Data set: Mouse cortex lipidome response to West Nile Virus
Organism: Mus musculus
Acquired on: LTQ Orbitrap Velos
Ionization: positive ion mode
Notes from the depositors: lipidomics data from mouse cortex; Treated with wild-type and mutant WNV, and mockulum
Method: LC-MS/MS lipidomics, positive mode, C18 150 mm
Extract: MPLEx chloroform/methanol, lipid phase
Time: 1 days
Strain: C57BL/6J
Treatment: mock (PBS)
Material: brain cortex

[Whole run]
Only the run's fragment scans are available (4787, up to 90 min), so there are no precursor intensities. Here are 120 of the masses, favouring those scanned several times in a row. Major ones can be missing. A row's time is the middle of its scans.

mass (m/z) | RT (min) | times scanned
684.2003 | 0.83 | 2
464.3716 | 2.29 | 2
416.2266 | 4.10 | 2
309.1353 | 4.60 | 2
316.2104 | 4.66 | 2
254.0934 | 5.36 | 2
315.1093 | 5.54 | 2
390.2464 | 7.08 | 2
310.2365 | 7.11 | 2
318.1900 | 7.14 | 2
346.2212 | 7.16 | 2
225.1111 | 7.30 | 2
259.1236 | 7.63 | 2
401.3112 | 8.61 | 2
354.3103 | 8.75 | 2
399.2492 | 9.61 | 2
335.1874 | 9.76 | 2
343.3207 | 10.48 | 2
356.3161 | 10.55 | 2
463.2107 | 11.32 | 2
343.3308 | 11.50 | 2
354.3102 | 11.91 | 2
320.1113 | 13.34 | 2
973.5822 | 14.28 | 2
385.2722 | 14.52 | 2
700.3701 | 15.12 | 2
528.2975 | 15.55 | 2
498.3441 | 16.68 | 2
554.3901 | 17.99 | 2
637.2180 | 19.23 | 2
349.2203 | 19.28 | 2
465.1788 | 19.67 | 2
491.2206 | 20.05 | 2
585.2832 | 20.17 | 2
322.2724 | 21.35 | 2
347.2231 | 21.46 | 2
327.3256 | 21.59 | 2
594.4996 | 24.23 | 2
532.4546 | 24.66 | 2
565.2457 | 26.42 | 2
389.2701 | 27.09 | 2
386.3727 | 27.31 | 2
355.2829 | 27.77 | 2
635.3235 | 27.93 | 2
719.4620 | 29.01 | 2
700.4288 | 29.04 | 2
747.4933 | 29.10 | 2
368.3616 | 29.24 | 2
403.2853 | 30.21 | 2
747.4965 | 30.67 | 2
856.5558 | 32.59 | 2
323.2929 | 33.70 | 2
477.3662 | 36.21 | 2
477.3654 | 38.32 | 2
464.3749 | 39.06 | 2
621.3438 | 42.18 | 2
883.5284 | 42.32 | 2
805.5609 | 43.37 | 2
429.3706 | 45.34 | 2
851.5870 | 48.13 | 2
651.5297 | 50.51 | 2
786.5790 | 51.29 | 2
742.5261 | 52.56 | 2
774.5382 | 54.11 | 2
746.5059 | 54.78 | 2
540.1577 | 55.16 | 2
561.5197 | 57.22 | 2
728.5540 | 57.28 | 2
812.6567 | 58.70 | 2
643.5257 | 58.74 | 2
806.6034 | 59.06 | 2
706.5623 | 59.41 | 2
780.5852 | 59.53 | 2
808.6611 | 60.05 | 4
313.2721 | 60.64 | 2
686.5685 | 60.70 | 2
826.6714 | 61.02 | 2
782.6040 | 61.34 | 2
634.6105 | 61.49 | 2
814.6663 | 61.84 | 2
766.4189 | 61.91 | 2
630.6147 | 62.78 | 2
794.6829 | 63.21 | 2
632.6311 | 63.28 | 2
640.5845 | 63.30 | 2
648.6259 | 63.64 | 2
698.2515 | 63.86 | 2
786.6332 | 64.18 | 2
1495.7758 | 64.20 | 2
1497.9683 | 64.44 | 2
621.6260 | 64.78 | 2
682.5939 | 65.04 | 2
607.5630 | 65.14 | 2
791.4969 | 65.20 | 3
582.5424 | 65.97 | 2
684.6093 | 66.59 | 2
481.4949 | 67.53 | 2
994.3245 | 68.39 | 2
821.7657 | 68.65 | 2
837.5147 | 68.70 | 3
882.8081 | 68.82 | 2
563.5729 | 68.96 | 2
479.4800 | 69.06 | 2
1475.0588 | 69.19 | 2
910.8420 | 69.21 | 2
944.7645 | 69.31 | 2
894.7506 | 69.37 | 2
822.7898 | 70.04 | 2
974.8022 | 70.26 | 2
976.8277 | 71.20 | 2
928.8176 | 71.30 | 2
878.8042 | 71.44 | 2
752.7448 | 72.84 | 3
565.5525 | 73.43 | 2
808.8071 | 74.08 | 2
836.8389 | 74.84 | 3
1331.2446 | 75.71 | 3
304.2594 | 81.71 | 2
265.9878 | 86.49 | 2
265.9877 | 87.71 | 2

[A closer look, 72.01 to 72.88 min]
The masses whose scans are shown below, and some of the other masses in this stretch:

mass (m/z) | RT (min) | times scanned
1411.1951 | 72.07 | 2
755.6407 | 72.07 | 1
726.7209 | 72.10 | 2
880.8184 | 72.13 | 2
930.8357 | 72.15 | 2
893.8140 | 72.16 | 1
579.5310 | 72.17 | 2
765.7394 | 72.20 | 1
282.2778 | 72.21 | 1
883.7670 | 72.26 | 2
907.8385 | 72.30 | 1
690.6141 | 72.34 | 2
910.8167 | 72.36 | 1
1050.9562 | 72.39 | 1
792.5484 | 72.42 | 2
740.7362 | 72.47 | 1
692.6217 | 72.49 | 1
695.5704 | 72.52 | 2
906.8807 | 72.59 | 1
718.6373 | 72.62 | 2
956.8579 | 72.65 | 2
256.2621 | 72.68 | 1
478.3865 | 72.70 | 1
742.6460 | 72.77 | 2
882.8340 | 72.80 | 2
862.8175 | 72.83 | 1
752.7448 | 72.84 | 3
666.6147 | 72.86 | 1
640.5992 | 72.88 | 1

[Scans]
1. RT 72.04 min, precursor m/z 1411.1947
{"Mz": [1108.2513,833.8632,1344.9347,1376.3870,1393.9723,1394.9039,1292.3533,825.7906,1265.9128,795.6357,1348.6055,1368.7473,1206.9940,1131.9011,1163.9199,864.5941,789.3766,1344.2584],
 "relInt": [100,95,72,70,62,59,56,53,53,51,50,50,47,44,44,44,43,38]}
Best ion formula, uncertain: C98H156NO4+. Another ion of the same compound would help confirm this.

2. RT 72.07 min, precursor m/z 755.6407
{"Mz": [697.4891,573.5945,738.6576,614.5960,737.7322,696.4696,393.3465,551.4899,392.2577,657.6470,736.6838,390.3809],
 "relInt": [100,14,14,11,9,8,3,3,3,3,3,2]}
Best ion formula, uncertain: C51H83N2O2+. Another ion of the same compound would help confirm this. Some main peaks are unassigned, so the spectrum may be mixed.

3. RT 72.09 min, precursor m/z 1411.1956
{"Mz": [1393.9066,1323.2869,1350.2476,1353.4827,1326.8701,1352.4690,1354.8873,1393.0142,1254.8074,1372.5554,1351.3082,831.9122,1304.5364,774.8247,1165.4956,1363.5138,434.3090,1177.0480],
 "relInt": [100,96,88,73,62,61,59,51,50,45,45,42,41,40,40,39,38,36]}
Best ion formula, uncertain: C98H156NO4+. Another ion of the same compound would help confirm this.

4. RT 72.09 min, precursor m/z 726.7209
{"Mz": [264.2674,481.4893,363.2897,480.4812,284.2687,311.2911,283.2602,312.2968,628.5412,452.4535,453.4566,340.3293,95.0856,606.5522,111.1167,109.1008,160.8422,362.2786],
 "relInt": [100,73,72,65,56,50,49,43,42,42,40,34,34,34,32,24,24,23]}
Best ion formula, uncertain: C46H94NO4+. The selected precursor is its M+2 isotope peak.

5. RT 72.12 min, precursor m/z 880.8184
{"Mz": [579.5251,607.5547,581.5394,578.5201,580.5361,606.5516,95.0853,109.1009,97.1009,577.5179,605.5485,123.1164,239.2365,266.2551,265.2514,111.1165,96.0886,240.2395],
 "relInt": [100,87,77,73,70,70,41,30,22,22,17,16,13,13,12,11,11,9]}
Small ions: 123.1164 C9H15+, 111.1165 C8H15+, 109.1009 C8H13+, 97.1009 C7H13+, 95.0853 C7H11+. No formula scored well. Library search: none.

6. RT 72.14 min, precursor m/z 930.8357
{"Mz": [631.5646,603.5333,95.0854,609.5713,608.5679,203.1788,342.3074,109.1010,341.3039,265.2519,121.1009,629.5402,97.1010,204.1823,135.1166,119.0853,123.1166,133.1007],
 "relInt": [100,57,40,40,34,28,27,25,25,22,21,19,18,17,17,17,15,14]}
Best ion formula, uncertain: C59H110NO6+. The selected precursor is its M+2 isotope peak. Estimated probability 0.69.

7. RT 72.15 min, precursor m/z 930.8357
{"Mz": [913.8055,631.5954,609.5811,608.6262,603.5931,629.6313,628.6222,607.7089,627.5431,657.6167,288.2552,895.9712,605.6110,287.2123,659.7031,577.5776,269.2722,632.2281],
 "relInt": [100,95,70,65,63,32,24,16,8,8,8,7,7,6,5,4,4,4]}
Composition C59H110NO6+; not identified further. The selected precursor is its M+2 isotope peak. Estimated probability 0.92.

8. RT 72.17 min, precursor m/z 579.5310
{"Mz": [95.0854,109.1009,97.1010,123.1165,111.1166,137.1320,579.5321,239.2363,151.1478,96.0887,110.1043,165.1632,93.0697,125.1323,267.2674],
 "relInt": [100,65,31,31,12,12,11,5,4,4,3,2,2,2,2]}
Composition C37H71O4+; not identified further. Estimated probability 1.00. Class: Glycerolipids.
Annotated peaks: 95.0854 C7H11+; 97.1010 C7H13+; 109.1009 C8H13+; 111.1166 C8H15+; 123.1165 C9H15+; 137.1320 C10H17+; 151.1478 C11H19+; 239.2363 C16H31O+; 579.5321 precursor

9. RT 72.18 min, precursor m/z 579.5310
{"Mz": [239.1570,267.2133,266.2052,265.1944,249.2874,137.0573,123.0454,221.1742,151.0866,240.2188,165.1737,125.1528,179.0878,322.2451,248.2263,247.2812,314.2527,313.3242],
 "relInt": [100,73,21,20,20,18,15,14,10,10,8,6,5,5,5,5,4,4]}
Composition C37H71O4+; not identified further. A better scan would help confirm this.

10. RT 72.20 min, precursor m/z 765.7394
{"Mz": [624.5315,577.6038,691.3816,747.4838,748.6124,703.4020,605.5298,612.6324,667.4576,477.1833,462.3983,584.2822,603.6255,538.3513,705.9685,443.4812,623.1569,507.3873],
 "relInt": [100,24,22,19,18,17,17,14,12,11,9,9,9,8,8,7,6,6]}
Best ion formula, uncertain: C48H97N2O4+. Another ion of the same compound would help confirm this.

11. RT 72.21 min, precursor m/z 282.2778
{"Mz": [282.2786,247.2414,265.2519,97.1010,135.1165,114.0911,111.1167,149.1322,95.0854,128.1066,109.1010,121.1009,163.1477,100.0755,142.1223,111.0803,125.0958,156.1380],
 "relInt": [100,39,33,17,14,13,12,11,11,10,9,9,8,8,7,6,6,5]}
Tentatively the lipid FA 18:1 amide (C18H35NO, [M+H]+). Estimated probability 0.50.
Annotated peaks: 95.0854 C7H11+; 97.1010 C7H13+; 100.0755 C5H10NO+; 109.1010 C8H13+; 111.0803 C7H11O+; 111.1167 C8H15+; 114.0911 C6H12NO+; 121.1009 C9H13+; 125.0958 C8H13O+; 128.1066 C7H14NO+; 135.1165 C10H15+; 142.1223 C8H16NO+; 149.1322 C11H17+; 156.1380 C9H18NO+; 247.2414 C18H31+; 265.2519 C18H33O+; 282.2786 precursor

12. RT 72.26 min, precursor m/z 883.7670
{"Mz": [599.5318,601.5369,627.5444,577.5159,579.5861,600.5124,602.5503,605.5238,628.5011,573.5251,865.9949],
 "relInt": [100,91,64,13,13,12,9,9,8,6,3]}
Composition C55H104NaO6+; not identified further. A better scan would help confirm this.

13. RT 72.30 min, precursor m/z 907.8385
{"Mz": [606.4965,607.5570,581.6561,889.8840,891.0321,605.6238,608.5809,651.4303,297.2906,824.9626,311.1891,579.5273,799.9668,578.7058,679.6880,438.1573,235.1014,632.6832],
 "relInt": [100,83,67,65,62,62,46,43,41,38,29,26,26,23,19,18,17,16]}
Best ion formula, uncertain: C56H111N2O6+. Another ion of the same compound would help confirm this.

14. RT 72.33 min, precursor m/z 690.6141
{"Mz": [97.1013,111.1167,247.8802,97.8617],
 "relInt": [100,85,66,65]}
Best ion formula, uncertain: C47H80NO2+. A better scan would help confirm this. Estimated probability 0.69.
Annotated peaks: 97.1013 C7H13+; 111.1167 C8H15+

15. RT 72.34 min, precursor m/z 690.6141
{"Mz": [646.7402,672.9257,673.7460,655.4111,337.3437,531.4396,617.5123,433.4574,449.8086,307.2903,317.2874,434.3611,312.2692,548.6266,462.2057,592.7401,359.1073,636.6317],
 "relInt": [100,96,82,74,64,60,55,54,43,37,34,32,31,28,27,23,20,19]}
Best ion formula, uncertain: C47H80NO2+. A better scan would help confirm this.

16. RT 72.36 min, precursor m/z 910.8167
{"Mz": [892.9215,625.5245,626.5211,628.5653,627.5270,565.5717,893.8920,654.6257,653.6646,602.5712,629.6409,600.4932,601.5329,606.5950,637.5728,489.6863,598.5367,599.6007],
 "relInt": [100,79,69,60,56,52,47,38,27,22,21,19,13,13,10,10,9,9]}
Best ion formula, uncertain: C59H108NO5+. A better scan would help confirm this.

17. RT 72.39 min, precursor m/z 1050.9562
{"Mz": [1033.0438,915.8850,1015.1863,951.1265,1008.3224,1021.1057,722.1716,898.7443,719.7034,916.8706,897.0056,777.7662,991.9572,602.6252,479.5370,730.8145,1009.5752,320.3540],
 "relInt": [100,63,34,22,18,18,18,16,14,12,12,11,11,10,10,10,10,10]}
Best ion formula, uncertain: C65H128NO8+. A better scan would help confirm this.

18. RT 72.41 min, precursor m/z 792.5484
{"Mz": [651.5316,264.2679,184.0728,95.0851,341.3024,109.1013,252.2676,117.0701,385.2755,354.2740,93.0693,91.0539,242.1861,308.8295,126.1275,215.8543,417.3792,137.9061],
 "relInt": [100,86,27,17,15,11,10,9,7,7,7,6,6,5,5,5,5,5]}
Composition C45H79NO8P+; not identified further. Estimated probability 1.00. Class: Glycerophospholipids.
Annotated peaks: 91.0539 C7H7+; 93.0693 C7H9+; 95.0851 C7H11+; 109.1013 C8H13+; 117.0701 C9H9+; 126.1275 C8H16N+; 184.0728 C5H15NO4P+; 252.2676 C17H34N+; 264.2679 C18H34N+; 341.3024 C21H41O3+

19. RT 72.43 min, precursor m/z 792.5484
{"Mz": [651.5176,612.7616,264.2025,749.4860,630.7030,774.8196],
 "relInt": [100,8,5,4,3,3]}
Best ion formula, uncertain: C45H79NO8P+.

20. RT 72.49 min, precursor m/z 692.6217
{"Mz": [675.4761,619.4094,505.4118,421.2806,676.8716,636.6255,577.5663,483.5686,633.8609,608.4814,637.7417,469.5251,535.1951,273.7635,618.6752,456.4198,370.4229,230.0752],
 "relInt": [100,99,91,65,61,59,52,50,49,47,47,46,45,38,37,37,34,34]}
Best ion formula, uncertain: C47H80NO2+. The selected precursor is its M+2 isotope peak.

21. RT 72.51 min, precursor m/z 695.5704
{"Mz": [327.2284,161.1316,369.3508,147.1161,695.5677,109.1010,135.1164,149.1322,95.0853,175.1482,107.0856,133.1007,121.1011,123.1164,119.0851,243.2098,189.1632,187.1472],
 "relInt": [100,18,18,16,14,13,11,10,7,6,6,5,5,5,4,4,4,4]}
Likely the lipid CE 20:4 (C47H76O2, [M+Na]+). Estimated probability 0.77.
Annotated peaks: 95.0853 C7H11+; 107.0856 C8H11+; 109.1010 C8H13+; 119.0851 C9H11+; 121.1011 C9H13+; 123.1164 C9H15+; 133.1007 C10H13+; 135.1164 C10H15+; 147.1161 C11H15+; 149.1322 C11H17+; 161.1316 C12H17+; 175.1482 C13H19+; 189.1632 C14H21+; 243.2098 C18H27+; 327.2284 C20H32NaO2+; 369.3508 C27H45+; 695.5677 precursor

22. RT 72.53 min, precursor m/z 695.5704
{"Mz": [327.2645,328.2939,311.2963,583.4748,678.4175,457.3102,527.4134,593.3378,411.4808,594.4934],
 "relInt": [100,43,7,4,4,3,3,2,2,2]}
Likely the lipid CE 20:4 (C47H76O2, [M+Na]+). A better scan would help confirm this. Estimated probability 0.75.
Annotated peaks: 327.2645 C21H36NaO+

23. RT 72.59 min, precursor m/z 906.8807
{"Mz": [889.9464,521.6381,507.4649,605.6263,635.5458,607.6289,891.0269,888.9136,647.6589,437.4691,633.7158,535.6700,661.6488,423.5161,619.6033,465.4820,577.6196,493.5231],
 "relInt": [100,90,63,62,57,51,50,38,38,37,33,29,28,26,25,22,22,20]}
Best ion formula, uncertain: C58H116NO5+. A better scan would help confirm this.

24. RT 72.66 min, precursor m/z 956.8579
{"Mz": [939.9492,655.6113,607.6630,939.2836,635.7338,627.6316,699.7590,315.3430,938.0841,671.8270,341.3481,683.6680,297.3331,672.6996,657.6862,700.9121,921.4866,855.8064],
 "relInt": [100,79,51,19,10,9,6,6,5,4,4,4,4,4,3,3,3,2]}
Best ion formula, uncertain: C61H114NO6+. Estimated probability 0.82. Class: Glycerolipids.
Annotated peaks: 683.6680 C47H87O2+

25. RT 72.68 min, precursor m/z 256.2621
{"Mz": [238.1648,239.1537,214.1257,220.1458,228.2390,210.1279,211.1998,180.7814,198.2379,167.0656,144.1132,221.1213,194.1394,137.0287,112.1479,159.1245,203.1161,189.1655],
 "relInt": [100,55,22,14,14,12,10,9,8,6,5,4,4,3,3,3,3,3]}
Best ion formula, uncertain: C16H34NO+. Some main peaks are unassigned, so the spectrum may be mixed.

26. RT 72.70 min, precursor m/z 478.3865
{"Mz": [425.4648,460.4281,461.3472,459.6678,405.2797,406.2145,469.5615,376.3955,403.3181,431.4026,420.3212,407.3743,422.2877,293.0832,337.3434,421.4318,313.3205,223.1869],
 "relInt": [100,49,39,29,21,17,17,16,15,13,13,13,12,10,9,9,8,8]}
Best ion formula, uncertain: C29H52NO4+. A better scan would help confirm this.

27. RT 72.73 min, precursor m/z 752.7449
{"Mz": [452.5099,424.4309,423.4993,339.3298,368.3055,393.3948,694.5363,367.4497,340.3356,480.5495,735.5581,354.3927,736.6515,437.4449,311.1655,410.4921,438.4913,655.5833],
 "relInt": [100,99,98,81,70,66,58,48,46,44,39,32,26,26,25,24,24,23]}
Best ion formula, uncertain: C48H98NO4+. A better scan would help confirm this.

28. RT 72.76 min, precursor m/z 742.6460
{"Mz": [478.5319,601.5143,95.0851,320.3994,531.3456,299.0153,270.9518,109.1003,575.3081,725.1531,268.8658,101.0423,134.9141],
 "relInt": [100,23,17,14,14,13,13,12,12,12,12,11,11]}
Best ion formula, uncertain: C51H84NO2+.

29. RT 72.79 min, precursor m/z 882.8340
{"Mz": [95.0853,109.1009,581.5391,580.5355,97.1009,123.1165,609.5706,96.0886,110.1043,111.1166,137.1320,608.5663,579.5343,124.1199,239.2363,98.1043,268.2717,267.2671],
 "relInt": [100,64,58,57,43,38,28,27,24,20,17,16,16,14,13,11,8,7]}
Best ion formula, uncertain: C55H110NO6+. The selected precursor is its M+2 isotope peak. Estimated probability 0.73.

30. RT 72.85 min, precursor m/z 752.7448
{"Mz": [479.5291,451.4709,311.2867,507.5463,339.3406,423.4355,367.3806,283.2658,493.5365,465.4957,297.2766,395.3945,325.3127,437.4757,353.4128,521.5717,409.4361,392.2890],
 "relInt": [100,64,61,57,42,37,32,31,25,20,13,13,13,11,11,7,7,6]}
Best ion formula, uncertain: C48H98NO4+. A better scan would help confirm this.

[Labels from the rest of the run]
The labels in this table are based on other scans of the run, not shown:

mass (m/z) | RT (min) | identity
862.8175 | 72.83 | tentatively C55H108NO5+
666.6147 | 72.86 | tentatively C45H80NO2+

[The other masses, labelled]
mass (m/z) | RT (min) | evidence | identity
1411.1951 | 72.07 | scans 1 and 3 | tentatively C98H156NO4+
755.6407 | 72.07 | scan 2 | tentatively C51H83N2O2+ (the spectrum may be mixed)
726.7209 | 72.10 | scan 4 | perhaps an isotope peak of C46H94NO4+
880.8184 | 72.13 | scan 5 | unassigned
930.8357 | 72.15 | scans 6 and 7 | perhaps an isotope peak of C59H110NO6+
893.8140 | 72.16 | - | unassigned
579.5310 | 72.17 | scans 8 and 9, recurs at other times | C37H71O4+ (perhaps background, or a peak's tail)
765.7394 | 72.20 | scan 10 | tentatively C48H97N2O4+
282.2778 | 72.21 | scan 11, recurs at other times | tentatively FA 18:1 amide, C18H35NO [M+H]+, usually a lab contaminant (perhaps background, or a peak's tail)
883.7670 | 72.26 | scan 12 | probably C55H104NaO6+
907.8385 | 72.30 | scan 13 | tentatively C56H111N2O6+
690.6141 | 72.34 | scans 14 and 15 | tentatively C47H80NO2+
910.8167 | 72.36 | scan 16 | tentatively C59H108NO5+
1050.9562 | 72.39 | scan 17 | tentatively C65H128NO8+
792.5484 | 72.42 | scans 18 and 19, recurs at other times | C45H79NO8P+ (perhaps background, or a peak's tail)
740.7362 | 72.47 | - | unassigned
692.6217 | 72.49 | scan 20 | perhaps an isotope peak of C47H80NO2+
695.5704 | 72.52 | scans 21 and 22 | likely CE 20:4, C47H76O2 [M+Na]+
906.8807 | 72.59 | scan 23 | tentatively C58H116NO5+
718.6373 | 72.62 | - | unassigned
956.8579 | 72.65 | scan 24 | tentatively C61H114NO6+
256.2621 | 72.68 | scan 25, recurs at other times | tentatively C16H34NO+ (the spectrum may be mixed) (perhaps background, or a peak's tail)
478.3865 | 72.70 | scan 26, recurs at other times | tentatively C29H52NO4+ (perhaps background, or a peak's tail)
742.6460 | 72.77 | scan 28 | tentatively C51H84NO2+
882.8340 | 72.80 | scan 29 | perhaps an isotope peak of C55H110NO6+
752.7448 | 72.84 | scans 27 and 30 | tentatively C48H98NO4+
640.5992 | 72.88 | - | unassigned